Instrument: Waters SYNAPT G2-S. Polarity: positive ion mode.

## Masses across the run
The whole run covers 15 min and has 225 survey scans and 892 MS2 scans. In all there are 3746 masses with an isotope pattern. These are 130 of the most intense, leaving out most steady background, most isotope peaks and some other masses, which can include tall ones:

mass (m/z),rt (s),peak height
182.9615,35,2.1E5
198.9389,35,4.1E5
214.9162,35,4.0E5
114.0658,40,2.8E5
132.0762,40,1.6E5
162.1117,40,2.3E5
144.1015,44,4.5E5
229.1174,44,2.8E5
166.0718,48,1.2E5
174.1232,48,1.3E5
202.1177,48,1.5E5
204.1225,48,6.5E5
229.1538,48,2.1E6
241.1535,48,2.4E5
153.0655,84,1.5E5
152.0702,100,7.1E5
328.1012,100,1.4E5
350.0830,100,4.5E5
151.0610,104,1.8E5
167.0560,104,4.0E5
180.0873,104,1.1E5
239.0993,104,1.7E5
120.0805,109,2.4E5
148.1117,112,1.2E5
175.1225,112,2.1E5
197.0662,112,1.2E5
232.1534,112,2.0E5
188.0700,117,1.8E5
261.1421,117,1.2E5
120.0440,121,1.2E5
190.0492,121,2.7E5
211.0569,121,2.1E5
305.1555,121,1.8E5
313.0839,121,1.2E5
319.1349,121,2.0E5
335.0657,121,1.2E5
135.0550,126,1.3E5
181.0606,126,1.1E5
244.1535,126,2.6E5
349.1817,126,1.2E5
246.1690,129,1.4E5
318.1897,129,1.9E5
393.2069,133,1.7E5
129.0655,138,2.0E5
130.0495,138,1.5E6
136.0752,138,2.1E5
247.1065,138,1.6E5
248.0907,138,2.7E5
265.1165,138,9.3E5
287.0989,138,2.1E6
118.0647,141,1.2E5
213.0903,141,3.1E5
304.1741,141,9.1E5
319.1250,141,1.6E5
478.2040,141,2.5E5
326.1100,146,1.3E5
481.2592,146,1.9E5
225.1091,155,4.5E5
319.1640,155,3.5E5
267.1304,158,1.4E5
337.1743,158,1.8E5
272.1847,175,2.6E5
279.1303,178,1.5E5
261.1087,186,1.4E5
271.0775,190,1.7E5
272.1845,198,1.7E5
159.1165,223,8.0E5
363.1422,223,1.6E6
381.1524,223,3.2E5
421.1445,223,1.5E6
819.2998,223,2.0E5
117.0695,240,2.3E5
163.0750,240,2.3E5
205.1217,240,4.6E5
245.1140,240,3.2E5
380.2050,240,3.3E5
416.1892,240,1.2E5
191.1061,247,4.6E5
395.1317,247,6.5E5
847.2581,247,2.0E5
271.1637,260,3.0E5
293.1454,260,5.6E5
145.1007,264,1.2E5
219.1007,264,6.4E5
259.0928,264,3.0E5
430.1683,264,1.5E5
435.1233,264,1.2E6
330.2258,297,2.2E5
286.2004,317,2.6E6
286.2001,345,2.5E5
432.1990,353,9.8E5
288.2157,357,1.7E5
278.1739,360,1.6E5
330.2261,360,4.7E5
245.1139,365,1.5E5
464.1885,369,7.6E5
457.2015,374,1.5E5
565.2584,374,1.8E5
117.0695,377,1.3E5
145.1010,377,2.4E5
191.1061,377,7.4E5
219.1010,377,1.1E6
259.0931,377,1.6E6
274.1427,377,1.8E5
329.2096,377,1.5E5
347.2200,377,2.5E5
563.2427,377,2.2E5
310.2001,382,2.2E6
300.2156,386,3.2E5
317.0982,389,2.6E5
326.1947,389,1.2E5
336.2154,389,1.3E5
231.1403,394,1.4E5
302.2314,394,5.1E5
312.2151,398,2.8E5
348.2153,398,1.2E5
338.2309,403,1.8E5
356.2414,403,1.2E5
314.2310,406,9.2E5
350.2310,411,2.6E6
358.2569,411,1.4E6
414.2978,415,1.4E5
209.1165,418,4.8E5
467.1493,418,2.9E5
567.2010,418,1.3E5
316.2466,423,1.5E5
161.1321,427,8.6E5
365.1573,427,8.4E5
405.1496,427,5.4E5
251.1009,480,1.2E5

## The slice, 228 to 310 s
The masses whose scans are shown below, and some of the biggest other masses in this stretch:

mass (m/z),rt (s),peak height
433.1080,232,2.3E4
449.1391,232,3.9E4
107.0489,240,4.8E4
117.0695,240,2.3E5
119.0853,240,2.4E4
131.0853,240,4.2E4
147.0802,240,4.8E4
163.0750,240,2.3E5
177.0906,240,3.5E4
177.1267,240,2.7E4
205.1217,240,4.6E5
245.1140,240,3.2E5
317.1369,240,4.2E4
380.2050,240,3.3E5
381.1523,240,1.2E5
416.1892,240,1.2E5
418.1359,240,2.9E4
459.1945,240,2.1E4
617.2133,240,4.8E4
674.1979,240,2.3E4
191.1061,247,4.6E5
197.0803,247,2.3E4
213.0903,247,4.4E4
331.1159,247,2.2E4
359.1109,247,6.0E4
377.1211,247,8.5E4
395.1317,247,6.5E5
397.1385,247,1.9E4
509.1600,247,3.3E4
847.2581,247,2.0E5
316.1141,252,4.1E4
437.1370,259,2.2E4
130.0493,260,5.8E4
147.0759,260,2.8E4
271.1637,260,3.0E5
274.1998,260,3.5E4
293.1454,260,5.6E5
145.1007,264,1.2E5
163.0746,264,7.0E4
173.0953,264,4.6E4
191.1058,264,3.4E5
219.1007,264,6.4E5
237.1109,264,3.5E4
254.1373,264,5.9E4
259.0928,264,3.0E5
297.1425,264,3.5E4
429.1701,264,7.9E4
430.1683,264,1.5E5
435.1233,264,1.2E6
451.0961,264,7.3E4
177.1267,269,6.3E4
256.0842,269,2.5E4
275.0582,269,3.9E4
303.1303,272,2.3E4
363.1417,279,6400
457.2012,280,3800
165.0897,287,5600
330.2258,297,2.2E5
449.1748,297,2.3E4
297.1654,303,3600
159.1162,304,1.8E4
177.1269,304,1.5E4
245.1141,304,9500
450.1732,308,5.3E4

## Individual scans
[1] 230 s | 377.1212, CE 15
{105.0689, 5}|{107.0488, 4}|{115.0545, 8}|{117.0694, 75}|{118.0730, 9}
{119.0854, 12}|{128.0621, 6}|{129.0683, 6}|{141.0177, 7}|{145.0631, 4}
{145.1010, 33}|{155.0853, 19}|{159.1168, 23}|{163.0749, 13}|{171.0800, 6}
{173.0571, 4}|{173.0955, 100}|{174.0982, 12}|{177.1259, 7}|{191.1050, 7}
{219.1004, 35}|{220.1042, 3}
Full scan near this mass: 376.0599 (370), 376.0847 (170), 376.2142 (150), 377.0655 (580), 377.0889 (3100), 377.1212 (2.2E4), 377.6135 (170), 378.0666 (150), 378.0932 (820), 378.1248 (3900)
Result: Small ions: 159.1168 C12H15+, 119.0854 C9H11+, 115.0545 C9H7+. Tentative formulas, best first: C17H22NaO8+, score 0.20.

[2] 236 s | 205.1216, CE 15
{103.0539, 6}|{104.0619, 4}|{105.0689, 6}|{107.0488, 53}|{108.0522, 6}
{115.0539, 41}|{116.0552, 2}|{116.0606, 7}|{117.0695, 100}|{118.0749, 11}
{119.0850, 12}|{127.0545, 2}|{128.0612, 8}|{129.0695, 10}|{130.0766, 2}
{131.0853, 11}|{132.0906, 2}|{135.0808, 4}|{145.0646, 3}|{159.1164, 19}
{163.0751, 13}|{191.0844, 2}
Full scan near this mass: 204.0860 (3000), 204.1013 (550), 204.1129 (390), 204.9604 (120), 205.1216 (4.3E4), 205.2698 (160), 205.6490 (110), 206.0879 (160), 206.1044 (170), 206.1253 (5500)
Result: The ion is C13H17O2+. Class: Phenylpropanoic acids.
Peaks: 163.0751 = C10H11O2+ loss of C3H6; 159.1164 = C12H15+ loss of CH2O2; 131.0853 = C10H11+ loss of C3H6O2; 129.0695 = C10H9+ loss of C3H8O2; 119.0850 = C9H11+ loss of C4H6O2; 117.0695 = C9H9+ loss of C4H8O2; 115.0539 = C9H7+ loss of C4H10O2; 107.0488 = C7H7O+ loss of C6H10O; 105.0689 = C8H9+; 103.0539 = C8H7+

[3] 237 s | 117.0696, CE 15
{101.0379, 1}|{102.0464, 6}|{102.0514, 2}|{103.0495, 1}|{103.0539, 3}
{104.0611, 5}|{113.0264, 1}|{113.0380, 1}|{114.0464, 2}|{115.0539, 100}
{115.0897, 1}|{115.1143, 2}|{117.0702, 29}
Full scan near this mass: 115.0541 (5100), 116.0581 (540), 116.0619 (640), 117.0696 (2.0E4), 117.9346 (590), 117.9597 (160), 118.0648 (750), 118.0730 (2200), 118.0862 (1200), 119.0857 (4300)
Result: Appears at about the same time as scan 2, which has this ion among its fragments, so it may be a piece broken off in the ion source. Going by this scan only: The ion is C9H9+. Possibly formed in the source.

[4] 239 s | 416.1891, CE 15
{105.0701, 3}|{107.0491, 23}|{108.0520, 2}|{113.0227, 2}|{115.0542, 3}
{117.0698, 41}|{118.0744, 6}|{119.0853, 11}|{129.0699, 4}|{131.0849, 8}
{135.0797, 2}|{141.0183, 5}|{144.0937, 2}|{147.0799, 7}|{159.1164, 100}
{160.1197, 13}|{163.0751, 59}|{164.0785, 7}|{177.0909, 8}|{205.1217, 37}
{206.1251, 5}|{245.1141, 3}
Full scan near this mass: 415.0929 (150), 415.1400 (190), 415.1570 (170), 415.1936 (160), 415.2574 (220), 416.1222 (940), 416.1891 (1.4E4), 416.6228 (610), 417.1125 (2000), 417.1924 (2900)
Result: C19H30NO9+; most likely C19H26O9 as [M+NH4]+. No structure assigned.
Peaks: 205.1217 = C13H17O2+; 177.0909 = C11H13O2+; 163.0751 = C10H11O2+; 159.1164 = C12H15+; 147.0799 = C10H11O+; 141.0183 = C6H5O4+; 131.0849 = C10H11+; 129.0699 = C10H9+; 119.0853 = C9H11+; 117.0698 = C9H9+; 107.0491 = C7H7O+

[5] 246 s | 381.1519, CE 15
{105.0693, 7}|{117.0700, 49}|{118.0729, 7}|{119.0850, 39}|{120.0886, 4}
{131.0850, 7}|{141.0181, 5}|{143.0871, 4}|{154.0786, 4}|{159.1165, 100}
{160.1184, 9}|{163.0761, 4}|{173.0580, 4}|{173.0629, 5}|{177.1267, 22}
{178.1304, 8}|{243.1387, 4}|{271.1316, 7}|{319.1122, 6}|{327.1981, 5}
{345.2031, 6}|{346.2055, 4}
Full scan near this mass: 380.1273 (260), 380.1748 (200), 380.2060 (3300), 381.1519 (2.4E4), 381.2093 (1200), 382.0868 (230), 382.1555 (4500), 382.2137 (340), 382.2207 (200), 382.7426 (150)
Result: C19H25O8+; most likely C19H24O8 as [M+H]+. No structure assigned.
Peaks: 271.1316 = C17H19O3+; 177.1267 = C12H17O+; 159.1165 = C12H15+; 143.0871 = C11H11+; 141.0181 = C6H5O4+; 131.0850 = C10H11+; 119.0850 = C9H11+; 117.0700 = C9H9+; 105.0693 = C8H9+

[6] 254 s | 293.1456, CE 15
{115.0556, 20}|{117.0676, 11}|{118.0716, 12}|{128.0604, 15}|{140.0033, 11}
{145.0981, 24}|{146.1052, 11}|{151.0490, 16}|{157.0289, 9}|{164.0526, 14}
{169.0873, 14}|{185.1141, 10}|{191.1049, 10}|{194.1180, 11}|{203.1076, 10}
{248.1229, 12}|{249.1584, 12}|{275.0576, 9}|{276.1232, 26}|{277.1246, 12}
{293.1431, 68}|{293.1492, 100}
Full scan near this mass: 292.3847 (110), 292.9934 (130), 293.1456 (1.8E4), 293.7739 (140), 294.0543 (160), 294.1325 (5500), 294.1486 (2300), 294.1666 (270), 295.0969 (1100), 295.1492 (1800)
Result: C13H22N2NaO4+; most likely C13H22N2O4 as [M+Na]+. No structure assigned. This ion alone may not settle the call.
Peaks: 293.1492 = C13H22N2NaO4+ precursor; 276.1232 = C13H19NNaO4+ loss of NH3; 249.1584 = C12H22N2NaO2+ loss of CO2; 203.1076 = C13H15O2+; 194.1180 = C11H16NO2+ loss of C2H6NNaO2; 191.1049 = C10H16NaO2+; 185.1141 = C8H18NaO3+; 169.0873 = C9H13O3+; 115.0556 = C9H7+

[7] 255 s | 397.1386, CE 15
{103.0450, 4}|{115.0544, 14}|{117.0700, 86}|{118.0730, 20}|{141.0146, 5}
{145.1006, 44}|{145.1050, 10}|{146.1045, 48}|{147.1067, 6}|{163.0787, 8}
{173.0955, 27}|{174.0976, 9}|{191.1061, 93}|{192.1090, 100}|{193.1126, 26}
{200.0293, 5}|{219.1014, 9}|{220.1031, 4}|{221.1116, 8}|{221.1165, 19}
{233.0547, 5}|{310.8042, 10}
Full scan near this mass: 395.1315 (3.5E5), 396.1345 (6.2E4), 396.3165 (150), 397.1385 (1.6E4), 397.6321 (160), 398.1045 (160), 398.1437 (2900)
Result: Small ions: 117.0700 C9H9+, 115.0544 C9H7+.

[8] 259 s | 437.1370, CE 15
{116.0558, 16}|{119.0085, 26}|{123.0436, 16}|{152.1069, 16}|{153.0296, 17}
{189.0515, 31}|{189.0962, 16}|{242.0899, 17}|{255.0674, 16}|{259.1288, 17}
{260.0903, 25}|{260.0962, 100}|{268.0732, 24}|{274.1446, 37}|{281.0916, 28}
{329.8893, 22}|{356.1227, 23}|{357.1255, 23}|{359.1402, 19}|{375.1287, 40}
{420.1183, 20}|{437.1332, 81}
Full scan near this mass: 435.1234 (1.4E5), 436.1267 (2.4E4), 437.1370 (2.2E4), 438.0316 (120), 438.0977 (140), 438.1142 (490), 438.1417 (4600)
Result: Tentative formulas, best first: C20H25N2O7S+, score 0.17.

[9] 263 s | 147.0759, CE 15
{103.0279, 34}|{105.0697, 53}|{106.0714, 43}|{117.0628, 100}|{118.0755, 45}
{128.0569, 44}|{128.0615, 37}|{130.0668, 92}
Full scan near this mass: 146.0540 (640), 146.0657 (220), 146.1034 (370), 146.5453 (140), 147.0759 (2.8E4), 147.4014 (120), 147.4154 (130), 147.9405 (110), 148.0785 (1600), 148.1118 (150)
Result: Tentative composition C5H11N2O3+. A better scan would help confirm this. Some main peaks are unassigned, so the spectrum may be mixed.

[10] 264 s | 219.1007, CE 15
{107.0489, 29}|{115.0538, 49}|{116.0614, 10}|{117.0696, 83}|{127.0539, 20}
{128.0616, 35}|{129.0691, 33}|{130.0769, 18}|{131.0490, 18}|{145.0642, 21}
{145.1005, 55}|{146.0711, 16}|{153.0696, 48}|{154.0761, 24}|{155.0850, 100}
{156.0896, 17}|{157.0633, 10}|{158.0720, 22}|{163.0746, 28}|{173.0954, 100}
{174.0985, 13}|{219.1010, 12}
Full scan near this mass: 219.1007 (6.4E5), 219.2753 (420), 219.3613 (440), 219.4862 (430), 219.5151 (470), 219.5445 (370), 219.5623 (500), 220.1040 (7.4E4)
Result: The ion is C13H15O3+.
Peaks: 219.1010 = C13H15O3+ precursor; 173.0954 = C12H13O+ loss of CH2O2; 163.0746 = C10H11O2+ loss of C3H4O; 155.0850 = C12H11+ loss of CH2O2 + H2O; 153.0696 = C12H9+; 145.1005 = C11H13+ loss of C2H2O3; 145.0642 = C10H9O+ loss of C3H6O2; 131.0490 = C9H7O+ loss of C4H8O2; 129.0691 = C10H9+ loss of C3H6O3; 127.0539 = C10H7+ loss of C3H8O3; 117.0696 = C9H9+; 115.0538 = C9H7+; 107.0489 = C7H7O+

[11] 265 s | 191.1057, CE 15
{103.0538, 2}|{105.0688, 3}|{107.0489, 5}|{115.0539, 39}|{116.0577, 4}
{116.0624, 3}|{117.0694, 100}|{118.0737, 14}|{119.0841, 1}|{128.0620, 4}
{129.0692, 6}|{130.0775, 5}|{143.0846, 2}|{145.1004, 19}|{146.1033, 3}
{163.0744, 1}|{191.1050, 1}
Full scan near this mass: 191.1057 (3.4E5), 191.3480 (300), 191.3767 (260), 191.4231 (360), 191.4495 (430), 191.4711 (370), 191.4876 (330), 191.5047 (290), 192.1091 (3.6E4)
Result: Elutes with scan 6, which has this ion among its fragments, so it may be a piece formed before the scan. From this scan alone: The ion is C12H15O2+.
Peaks: 191.1050 = C12H15O2+ precursor; 145.1004 = C11H13+ loss of CH2O2; 129.0692 = C10H9+ loss of C2H6O2; 117.0694 = C9H9+ loss of C3H6O2; 115.0539 = C9H7+ loss of C3H8O2; 107.0489 = C7H7O+ loss of C5H8O

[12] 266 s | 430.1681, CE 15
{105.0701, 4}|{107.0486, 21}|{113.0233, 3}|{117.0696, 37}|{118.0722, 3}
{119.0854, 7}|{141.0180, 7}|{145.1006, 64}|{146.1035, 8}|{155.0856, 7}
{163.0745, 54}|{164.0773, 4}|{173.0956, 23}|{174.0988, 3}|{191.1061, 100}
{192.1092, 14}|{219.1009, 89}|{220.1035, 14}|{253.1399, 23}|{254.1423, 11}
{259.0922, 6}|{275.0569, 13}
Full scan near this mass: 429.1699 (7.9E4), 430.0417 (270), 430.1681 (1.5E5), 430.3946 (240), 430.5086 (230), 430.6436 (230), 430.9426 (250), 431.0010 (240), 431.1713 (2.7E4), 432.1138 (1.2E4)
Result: C19H28NO10+; most likely C19H24O10 as [M+NH4]+. No structure assigned.
Peaks: 219.1009 = C13H15O3+; 191.1061 = C12H15O2+; 173.0956 = C12H13O+; 163.0745 = C10H11O2+; 155.0856 = C12H11+; 145.1006 = C11H13+; 141.0180 = C6H5O4+; 119.0854 = C9H11+; 117.0696 = C9H9+; 107.0486 = C7H7O+

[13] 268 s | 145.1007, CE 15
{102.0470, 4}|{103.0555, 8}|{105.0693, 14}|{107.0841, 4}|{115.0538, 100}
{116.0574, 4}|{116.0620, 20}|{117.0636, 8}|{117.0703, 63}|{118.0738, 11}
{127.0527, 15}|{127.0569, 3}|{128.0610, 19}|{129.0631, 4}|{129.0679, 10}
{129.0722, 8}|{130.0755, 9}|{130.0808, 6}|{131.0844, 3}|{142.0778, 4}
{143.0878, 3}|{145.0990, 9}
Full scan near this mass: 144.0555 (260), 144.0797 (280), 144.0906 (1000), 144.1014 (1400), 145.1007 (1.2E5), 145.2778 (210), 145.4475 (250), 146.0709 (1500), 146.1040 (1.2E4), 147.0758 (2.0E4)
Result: Comes out with scan 12, which has this ion among its fragments, so it may be a piece broken off in the ion source. Going by this scan only: The ion is C11H13+.
Peaks: 117.0703 = C9H9+ loss of C2H4; 115.0538 = C9H7+ loss of C2H6; 105.0693 = C8H9+ loss of C3H4; 103.0555 = C8H7+ loss of C3H6

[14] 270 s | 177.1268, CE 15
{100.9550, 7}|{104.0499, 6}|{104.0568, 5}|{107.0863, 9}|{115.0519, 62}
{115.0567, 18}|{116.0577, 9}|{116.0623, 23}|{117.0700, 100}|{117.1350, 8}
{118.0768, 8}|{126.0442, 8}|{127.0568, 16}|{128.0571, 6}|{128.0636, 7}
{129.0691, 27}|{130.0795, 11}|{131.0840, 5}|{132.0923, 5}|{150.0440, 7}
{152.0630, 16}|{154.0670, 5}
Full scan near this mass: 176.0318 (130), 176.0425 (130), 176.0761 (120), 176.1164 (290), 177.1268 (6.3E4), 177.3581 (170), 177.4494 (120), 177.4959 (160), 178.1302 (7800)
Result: The ion is C12H17O+. This ion alone may not settle the call.
Peaks: 129.0691 = C10H9+; 117.0700 = C9H9+ loss of C3H8O; 107.0863 = C8H11+ loss of C4H6O

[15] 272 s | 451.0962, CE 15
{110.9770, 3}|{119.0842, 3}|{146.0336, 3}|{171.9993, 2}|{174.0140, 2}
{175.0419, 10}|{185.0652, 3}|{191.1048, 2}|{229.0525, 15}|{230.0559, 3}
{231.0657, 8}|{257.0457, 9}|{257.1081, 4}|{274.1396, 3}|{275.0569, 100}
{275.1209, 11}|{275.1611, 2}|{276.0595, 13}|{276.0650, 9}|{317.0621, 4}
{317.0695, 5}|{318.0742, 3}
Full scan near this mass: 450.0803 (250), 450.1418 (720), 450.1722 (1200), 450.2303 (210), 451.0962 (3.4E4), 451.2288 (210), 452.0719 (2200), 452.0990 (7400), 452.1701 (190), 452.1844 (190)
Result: Comes out with scan 12, and the two masses fit one molecule, C19H24O10, as [M+NH4]+ there and [M+K]+ here. The ion is then C19H24KO10+.
Peaks: 317.0621 = C11H18KO8+; 275.0569 = C14H11O6+; 231.0657 = C13H11O4+

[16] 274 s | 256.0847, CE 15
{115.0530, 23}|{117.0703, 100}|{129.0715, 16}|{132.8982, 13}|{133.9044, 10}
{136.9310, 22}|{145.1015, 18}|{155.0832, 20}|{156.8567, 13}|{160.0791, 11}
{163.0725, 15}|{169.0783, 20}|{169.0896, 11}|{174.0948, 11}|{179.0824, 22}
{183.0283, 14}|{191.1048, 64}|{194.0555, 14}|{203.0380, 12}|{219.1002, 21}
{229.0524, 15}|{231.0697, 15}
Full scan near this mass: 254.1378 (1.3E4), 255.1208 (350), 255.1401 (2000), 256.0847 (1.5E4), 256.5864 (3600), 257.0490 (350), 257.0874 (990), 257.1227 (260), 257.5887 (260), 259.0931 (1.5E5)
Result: Small ions: 117.0703 C9H9+.

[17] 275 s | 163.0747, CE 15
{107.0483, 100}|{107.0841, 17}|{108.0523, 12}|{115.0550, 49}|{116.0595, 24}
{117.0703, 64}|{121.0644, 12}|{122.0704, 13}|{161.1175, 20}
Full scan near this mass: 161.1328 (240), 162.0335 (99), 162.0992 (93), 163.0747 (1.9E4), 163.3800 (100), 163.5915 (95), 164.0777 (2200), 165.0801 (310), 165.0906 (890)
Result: The ion is C10H11O2+.
Peaks: 121.0644 = C8H9O+ loss of C2H2O; 117.0703 = C9H9+ loss of CH2O2; 115.0550 = C9H7+ loss of CH4O2; 107.0483 = C7H7O+ loss of C3H4O

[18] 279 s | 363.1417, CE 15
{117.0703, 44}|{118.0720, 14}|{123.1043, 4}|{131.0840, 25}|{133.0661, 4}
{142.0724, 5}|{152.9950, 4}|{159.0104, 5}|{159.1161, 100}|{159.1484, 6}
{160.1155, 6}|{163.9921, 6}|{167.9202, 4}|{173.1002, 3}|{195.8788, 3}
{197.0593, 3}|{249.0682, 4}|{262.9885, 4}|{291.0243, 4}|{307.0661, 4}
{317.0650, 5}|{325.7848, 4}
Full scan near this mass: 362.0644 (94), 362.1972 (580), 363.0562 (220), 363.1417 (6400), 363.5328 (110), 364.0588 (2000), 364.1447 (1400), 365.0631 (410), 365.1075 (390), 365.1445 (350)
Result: Tentative composition C19H23O7+. A better scan would help confirm this.
Peaks: 159.1161 = C12H15+; 117.0703 = C9H9+

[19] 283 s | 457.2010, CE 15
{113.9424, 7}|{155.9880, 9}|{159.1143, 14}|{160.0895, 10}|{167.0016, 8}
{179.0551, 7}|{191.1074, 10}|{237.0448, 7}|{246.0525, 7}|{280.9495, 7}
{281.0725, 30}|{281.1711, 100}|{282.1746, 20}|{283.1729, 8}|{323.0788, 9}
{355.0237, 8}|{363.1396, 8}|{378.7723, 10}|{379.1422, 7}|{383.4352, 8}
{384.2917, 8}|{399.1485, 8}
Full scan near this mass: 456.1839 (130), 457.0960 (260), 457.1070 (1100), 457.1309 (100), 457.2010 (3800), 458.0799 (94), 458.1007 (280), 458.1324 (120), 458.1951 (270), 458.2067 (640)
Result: Precursor loses C6H8O6 to 281.1711.

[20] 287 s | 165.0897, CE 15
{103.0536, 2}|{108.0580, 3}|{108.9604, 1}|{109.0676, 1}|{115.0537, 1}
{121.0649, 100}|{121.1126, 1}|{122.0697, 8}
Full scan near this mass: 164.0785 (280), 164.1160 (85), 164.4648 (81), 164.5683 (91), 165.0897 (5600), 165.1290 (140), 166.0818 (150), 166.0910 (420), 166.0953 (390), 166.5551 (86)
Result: The ion is C10H13O2+.
Peaks: 121.0649 = C8H9O+ loss of C2H4O

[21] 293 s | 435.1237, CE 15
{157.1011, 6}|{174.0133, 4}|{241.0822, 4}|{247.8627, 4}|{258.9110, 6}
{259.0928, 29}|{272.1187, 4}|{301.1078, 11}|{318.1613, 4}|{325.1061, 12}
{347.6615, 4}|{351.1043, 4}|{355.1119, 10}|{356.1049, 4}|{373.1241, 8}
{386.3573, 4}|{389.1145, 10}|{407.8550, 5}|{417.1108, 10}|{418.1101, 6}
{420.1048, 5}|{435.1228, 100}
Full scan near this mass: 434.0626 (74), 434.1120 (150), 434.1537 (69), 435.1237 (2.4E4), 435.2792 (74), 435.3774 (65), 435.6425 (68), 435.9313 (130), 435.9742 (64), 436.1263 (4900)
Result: This mass peaks at the same time as that of scan 12, and together they fit one molecule, C19H24O10, as [M+NH4]+ there and [M+Na]+ here. From this scan alone: Precursor loses C6H8O6 to 259.0928. Tentative formulas, best first: C20H23N2O7S+, score 0.18.

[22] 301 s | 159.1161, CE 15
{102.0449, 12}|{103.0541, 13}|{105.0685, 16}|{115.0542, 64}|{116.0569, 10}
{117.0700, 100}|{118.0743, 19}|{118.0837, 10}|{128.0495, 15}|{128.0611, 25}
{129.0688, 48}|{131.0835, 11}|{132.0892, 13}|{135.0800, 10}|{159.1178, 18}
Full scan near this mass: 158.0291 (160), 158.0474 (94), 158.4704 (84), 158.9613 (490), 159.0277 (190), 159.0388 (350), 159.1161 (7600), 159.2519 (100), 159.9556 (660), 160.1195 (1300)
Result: The ion is C12H15+.
Peaks: 159.1178 = C12H15+ precursor; 129.0688 = C10H9+ loss of C2H6; 117.0700 = C9H9+ loss of C3H6; 115.0542 = C9H7+ loss of C3H8; 103.0541 = C8H7+ loss of C4H8

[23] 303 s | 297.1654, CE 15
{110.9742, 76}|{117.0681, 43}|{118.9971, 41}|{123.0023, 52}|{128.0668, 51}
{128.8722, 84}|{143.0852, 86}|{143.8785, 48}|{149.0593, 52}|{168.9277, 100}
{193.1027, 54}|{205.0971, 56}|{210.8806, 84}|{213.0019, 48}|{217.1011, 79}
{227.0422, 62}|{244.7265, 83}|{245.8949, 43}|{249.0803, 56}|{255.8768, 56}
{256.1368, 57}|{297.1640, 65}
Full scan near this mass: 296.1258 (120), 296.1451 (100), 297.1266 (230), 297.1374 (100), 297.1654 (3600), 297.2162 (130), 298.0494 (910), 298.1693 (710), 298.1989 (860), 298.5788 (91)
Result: No confident match or formula.

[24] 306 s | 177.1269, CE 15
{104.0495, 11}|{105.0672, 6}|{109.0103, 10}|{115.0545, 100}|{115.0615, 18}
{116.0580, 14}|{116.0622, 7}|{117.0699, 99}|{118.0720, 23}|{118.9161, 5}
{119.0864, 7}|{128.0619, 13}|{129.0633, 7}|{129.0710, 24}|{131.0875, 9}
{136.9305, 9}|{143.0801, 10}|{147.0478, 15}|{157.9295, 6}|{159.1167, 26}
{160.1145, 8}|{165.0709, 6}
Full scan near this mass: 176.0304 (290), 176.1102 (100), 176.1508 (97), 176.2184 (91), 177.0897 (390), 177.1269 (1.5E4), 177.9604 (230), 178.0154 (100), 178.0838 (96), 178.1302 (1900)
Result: The ion is C12H17O+. This ion alone may not settle the call.
Peaks: 159.1167 = C12H15+ loss of H2O; 129.0710 = C10H9+; 119.0864 = C9H11+ loss of C3H6O; 117.0699 = C9H9+ loss of C3H8O; 115.0545 = C9H7+

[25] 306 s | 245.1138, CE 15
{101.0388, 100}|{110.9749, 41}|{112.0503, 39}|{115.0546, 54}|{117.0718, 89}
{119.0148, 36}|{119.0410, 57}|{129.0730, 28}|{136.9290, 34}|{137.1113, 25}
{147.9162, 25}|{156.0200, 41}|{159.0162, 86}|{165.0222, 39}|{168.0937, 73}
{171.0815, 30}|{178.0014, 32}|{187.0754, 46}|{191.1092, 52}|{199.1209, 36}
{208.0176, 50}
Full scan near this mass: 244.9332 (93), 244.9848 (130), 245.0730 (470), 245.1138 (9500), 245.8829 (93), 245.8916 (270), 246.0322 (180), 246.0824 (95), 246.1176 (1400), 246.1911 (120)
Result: Tentative composition C13H18NaO3+. This ion alone may not settle the call. Some main peaks are unassigned, so the spectrum may be mixed.

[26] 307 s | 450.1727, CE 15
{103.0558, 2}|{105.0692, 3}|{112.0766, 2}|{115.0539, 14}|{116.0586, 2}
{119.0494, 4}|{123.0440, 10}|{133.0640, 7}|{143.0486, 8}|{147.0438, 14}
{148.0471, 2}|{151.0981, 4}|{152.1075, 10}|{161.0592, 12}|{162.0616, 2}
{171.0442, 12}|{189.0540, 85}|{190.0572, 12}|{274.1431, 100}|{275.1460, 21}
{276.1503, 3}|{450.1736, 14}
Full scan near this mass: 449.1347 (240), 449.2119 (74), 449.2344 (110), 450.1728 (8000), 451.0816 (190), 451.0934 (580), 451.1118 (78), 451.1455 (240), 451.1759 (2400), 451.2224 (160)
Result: C22H28NO9+; most likely C22H27NO9 as [M+H]+. No structure assigned. Class: Organooxygen compounds.
Ranked candidates for C22H27NO9 [M+H]+: O=C(O)C1OC(Oc2cc(C=CC=CC(=O)N3CCCCC3)ccc2O)C(O)C(O)C1O (0.17); O=C(O)C1OC(Oc2ccc(C=CC=CC(=O)N3CCCCC3)cc2O)C(O)C(O)C1O (in silico) (0.06); none of these (0.77)
Peaks: 450.1736 = C22H28NO9+ precursor; 274.1431 = C16H20NO3+; 189.0540 = C11H9O3+; 171.0442 = C11H7O2+; 161.0592 = C10H9O2+; 152.1075 = C9H14NO+; 147.0438 = C9H7O2+; 143.0486 = C10H7O+; 133.0640 = C9H9O+; 123.0440 = C7H7O2+; 115.0539 = C9H7+

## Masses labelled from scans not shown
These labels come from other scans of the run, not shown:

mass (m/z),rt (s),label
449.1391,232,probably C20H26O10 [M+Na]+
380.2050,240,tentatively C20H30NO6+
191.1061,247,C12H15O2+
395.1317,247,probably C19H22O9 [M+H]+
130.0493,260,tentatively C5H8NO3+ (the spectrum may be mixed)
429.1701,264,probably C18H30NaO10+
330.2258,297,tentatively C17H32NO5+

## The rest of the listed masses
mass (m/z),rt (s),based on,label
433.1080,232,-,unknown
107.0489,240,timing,probably an in-source fragment of the molecule that gives 416.1892 (C19H26O9)
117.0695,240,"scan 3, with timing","C9H9+, probably an in-source fragment of the molecule that gives 416.1892 (C19H26O9)"
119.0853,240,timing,probably an in-source fragment of the molecule that gives 416.1892 (C19H26O9)
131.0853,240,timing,probably an in-source fragment of the molecule that gives 205.1217 (C13H17O2+)
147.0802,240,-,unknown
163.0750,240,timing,probably an in-source fragment of the molecule that gives 416.1892 (C19H26O9)
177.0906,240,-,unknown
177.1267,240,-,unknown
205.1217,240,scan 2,C13H17O2+
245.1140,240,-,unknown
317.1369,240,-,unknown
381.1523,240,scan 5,probably C19H24O8 [M+H]+
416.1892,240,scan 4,probably C19H26O9 [M+NH4]+
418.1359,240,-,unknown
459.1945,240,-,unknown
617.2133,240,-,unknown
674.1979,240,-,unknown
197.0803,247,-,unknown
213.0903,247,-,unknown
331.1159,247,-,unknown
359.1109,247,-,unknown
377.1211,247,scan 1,unknown
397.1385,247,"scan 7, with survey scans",probably an isotope peak of 395.1317
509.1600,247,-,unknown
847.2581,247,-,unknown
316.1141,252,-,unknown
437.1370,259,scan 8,unknown
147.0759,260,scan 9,tentatively C5H11N2O3+ (the spectrum may be mixed)
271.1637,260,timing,probably [M+H]+ of the molecule that gives 293.1454 (C13H22N2O4)
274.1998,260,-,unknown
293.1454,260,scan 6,probably C13H22N2O4 [M+Na]+
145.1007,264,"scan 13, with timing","C11H13+, probably an in-source fragment of the molecule that gives 430.1683 (C19H24O10)"
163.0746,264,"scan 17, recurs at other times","C10H11O2+ (perhaps background, or a peak's tail)"
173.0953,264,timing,probably an in-source fragment of the molecule that gives 430.1683 (C19H24O10)
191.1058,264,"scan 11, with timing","C12H15O2+, probably an in-source fragment of the molecule that gives 293.1454 (C13H22N2O4)"
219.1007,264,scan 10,C13H15O3+
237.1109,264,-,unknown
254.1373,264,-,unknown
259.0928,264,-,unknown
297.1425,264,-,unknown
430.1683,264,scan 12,probably C19H24O10 [M+NH4]+
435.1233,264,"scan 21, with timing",probably [M+Na]+ of the molecule that gives 430.1683 (C19H24O10)
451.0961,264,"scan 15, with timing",probably [M+K]+ of the molecule that gives 430.1683 (C19H24O10)
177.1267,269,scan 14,probably C12H17O+
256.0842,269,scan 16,unknown
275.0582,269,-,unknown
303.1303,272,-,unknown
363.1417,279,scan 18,tentatively C19H23O7+
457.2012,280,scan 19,unknown
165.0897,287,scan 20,C10H13O2+
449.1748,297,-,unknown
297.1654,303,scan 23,unknown
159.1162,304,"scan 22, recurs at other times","C12H15+ (perhaps background, or a peak's tail)"
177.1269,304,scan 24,probably C12H17O+
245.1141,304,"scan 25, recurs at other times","tentatively C13H18NaO3+ (the spectrum may be mixed) (perhaps background, or a peak's tail)"
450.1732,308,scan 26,probably C22H27NO9 [M+H]+

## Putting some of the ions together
- At 240 s, 5 masses probably come from one molecule, C19H26O9: 416.1892 [M+NH4]+, 107.0489 fragment, 117.0695 fragment, 119.0853 fragment and 163.0750 fragment.
- At 260 s, 3 masses probably come from one molecule, C13H22N2O4: 293.1454 [M+Na]+, 271.1637 [M+H]+ and 191.1058 fragment.
- At 264 s, 5 masses probably come from one molecule, C19H24O10: 430.1683 [M+NH4]+, 435.1233 [M+Na]+, 451.0961 [M+K]+, 145.1007 fragment and 173.0953 fragment.